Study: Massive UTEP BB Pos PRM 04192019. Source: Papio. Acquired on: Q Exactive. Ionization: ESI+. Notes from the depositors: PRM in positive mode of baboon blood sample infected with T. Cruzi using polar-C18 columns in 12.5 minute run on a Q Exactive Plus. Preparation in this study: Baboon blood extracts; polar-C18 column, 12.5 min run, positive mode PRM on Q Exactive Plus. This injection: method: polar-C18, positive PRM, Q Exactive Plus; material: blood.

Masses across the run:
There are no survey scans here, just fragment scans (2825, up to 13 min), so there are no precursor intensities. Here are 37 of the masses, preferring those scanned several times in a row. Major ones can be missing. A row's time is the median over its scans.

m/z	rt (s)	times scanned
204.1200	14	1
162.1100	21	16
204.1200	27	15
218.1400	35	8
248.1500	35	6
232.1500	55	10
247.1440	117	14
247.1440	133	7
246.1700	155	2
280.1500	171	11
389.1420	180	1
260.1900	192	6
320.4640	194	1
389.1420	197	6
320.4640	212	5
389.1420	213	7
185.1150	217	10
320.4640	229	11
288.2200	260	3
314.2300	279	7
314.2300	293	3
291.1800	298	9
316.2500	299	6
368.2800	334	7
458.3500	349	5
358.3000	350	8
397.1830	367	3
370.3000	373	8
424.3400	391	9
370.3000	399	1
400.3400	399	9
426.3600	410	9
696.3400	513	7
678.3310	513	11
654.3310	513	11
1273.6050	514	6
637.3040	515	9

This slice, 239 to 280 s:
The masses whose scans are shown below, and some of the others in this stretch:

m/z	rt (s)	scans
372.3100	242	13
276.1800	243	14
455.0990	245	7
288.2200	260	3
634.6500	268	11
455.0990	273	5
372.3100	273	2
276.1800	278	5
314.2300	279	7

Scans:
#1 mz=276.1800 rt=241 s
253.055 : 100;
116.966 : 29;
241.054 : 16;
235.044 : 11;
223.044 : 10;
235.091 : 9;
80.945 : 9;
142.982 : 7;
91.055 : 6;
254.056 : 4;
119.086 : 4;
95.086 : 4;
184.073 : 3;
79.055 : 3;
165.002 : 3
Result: Best ion formula, uncertain: C13H26NO5+. The call may need more than this one scan. Some main peaks are unassigned, so the spectrum may be mixed.

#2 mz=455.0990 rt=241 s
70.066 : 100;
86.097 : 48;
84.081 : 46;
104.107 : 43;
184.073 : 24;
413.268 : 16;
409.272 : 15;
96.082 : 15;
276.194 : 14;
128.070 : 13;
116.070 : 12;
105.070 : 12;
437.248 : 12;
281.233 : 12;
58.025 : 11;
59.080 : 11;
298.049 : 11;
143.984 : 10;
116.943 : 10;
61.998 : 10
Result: Fragments with one fitting formula: 116.070 C5H10NO2+, 104.107 C5H14NO+, 96.082 C6H10N+, 86.097 C5H12N+, 84.081 C5H10N+, 70.066 C4H8N+. Often a marker: 104.107 (choline), 84.081 (lysine or pipecolate immonium), 70.066 (proline immonium); isomers are possible. Formula: undetermined. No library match.

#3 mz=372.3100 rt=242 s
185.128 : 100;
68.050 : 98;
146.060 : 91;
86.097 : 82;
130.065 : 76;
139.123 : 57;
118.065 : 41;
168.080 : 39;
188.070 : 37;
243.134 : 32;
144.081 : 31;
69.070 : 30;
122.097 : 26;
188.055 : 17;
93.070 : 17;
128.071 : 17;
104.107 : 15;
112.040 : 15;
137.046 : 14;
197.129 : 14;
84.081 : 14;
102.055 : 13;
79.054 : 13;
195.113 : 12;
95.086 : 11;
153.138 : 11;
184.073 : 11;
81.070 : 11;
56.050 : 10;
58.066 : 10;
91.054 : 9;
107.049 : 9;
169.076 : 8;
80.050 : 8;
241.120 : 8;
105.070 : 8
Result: Best ion formula, uncertain: C21H42NO4+. A better scan would help confirm this. (p = 0.80).
Assigned peaks: 144.081 C10H10N+; 130.065 C9H8N+; 128.071 C6H10NO2+; 122.097 C8H12N+; 118.065 C8H8N+; 112.040 C5H6NO2+; 107.049 C7H7O+; 105.070 C8H9+; 104.107 C5H14NO+; 102.055 C4H8NO2+; 95.086 C7H11+; 93.070 C7H9+; 91.054 C7H7+; 86.097 C5H12N+; 84.081 C5H10N+; 81.070 C6H9+; 80.050 C5H6N+; 79.054 C6H7+; 69.070 C5H9+; 68.050 C4H6N+; 58.066 C3H8N+; 56.050 C3H6N+

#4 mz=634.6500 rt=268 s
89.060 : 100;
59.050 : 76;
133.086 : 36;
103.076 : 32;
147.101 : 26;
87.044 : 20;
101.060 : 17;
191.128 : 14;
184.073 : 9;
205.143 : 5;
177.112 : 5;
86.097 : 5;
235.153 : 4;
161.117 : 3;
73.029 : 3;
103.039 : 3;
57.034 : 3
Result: Fragments with one fitting formula: 89.060 C4H9O2+, 87.044 C4H7O2+, 59.050 C3H7O+. Often a marker: 89.060 (polyethylene glycol unit); isomers are possible. Formula: undetermined. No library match.

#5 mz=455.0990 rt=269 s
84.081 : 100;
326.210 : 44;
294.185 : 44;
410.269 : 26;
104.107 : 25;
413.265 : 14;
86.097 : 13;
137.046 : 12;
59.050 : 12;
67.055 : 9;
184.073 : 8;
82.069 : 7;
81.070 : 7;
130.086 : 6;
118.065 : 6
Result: Fragments with one fitting formula: 104.107 C5H14NO+, 86.097 C5H12N+, 84.081 C5H10N+, 81.070 C6H9+, 67.055 C5H7+, 59.050 C3H7O+. Often a marker: 104.107 (choline), 84.081 (lysine or pipecolate immonium); isomers are possible. Formula: undetermined. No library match.

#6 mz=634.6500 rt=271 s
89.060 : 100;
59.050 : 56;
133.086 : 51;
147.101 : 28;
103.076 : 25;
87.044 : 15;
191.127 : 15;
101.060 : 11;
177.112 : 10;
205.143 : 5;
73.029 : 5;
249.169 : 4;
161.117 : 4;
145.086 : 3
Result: Fragments with one fitting formula: 89.060 C4H9O2+, 87.044 C4H7O2+, 59.050 C3H7O+. Often a marker: 89.060 (polyethylene glycol unit); isomers are possible. Formula: undetermined. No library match.

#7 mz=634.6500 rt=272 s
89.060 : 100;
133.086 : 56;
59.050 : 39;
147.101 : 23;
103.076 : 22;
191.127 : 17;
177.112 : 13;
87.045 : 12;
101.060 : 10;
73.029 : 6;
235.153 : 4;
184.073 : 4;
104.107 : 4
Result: Fragments with one fitting formula: 89.060 C4H9O2+, 87.045 C4H7O2+, 73.029 C3H5O2+, 59.050 C3H7O+. Often a marker: 89.060 (polyethylene glycol unit); isomers are possible. Formula: undetermined. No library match.

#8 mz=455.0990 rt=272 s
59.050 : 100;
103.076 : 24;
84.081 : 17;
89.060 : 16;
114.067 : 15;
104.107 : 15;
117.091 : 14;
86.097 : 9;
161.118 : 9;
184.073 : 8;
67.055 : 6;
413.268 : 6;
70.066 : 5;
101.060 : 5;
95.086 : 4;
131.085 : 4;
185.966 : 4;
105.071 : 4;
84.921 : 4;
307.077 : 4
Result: Fragments with one fitting formula: 104.107 C5H14NO+, 89.060 C4H9O2+, 86.097 C5H12N+, 84.081 C5H10N+, 70.066 C4H8N+, 67.055 C5H7+, 59.050 C3H7O+. Often a marker: 89.060 (polyethylene glycol unit), 84.081 (lysine or pipecolate immonium); isomers are possible. Formula: undetermined. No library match.

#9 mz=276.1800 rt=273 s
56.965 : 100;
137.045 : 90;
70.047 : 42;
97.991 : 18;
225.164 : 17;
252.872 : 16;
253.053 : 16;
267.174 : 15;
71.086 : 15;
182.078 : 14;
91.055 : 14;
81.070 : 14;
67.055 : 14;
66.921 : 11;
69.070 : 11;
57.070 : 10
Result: Best ion formula, uncertain: C13H26NO5+. The call may need more than this one scan.

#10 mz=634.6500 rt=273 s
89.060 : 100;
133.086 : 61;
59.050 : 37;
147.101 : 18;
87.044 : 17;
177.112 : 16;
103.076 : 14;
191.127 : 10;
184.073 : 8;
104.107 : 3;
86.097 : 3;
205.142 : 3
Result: Fragments with one fitting formula: 89.060 C4H9O2+, 87.044 C4H7O2+, 59.050 C3H7O+. Often a marker: 89.060 (polyethylene glycol unit); isomers are possible. Formula: undetermined. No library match.

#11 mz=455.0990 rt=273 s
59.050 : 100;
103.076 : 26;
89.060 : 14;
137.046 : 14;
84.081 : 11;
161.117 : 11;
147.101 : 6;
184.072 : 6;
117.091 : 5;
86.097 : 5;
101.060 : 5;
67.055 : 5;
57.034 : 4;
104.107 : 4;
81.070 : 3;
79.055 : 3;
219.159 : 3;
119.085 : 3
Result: Fragments with one fitting formula: 89.060 C4H9O2+, 86.097 C5H12N+, 84.081 C5H10N+, 59.050 C3H7O+. Formula: undetermined. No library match.

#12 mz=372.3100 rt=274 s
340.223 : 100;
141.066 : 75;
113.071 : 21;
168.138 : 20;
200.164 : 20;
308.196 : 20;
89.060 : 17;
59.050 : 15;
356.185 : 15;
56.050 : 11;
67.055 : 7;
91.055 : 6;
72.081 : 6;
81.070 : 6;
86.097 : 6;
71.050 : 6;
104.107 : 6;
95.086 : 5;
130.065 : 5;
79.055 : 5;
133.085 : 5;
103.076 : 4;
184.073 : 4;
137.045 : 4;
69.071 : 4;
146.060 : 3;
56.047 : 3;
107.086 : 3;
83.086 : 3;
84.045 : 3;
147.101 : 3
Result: Best ion formula, uncertain: C21H42NO4+. A better scan would help confirm this.

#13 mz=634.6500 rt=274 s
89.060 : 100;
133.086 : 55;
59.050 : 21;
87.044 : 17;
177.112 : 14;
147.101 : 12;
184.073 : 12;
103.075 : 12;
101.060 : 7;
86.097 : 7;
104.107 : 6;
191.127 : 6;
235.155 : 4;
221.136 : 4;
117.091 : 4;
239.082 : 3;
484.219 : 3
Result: Fragments with one fitting formula: 104.107 C5H14NO+, 89.060 C4H9O2+, 87.044 C4H7O2+, 86.097 C5H12N+, 59.050 C3H7O+. Often a marker: 89.060 (polyethylene glycol unit); isomers are possible. Formula: undetermined. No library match.

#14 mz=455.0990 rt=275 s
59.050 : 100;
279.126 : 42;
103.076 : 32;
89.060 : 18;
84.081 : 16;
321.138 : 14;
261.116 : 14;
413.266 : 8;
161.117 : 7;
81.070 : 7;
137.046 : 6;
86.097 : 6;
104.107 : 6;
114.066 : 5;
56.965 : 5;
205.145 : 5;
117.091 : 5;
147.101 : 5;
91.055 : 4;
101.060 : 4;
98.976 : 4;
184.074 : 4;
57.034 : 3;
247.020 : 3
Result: Fragments with one fitting formula: 104.107 C5H14NO+, 89.060 C4H9O2+, 86.097 C5H12N+, 84.081 C5H10N+, 81.070 C6H9+, 59.050 C3H7O+. Often a marker: 89.060 (polyethylene glycol unit), 84.081 (lysine or pipecolate immonium); isomers are possible. Formula: undetermined. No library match.

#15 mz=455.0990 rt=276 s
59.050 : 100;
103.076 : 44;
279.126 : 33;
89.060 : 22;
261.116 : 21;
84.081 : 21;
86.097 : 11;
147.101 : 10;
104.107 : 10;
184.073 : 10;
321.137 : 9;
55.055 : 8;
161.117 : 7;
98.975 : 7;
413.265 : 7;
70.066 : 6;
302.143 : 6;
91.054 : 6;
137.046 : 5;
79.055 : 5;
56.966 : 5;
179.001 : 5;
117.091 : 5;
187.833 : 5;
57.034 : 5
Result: Fragments with one fitting formula: 104.107 C5H14NO+, 91.054 C7H7+, 89.060 C4H9O2+, 86.097 C5H12N+, 84.081 C5H10N+, 79.055 C6H7+, 70.066 C4H8N+, 59.050 C3H7O+, 55.055 C4H7+. Often a marker: 89.060 (polyethylene glycol unit), 84.081 (lysine or pipecolate immonium); isomers are possible. Formula: undetermined. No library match.

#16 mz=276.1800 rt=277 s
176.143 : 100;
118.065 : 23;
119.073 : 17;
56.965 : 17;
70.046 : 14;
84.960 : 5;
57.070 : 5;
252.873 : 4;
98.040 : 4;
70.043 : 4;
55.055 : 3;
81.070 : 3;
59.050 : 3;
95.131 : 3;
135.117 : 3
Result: Best ion formula, uncertain: C13H26NO5+. A better scan would help confirm this. (p = 0.81).
Assigned peaks: 176.143 C12H18N+; 118.065 C8H8N+; 57.070 C4H9+

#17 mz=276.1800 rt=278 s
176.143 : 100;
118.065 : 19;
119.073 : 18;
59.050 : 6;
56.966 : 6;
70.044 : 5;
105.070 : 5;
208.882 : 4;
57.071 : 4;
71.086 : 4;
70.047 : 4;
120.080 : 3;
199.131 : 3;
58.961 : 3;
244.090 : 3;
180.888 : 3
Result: Best ion formula, uncertain: C13H26NO5+. A better scan would help confirm this. (p = 0.84).
Assigned peaks: 176.143 C12H18N+; 118.065 C8H8N+; 105.070 C8H9+; 59.050 C3H7O+

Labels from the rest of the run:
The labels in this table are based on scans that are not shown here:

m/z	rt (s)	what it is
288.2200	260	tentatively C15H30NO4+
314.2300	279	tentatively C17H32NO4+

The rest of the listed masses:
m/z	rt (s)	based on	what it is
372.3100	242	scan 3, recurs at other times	tentatively C21H42NO4+ (perhaps background, or a peak's tail)
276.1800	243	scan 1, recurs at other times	tentatively C13H26NO5+ (the spectrum may be mixed) (perhaps background, or a peak's tail)
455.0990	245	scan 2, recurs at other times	unlabelled (perhaps background, or a peak's tail)
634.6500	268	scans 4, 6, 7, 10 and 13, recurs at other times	unlabelled (perhaps background, or a peak's tail)
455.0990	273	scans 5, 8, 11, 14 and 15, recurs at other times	unlabelled (perhaps background, or a peak's tail)
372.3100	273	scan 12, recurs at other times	tentatively C21H42NO4+ (perhaps background, or a peak's tail)
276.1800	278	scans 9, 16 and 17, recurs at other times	tentatively C13H26NO5+ (perhaps background, or a peak's tail)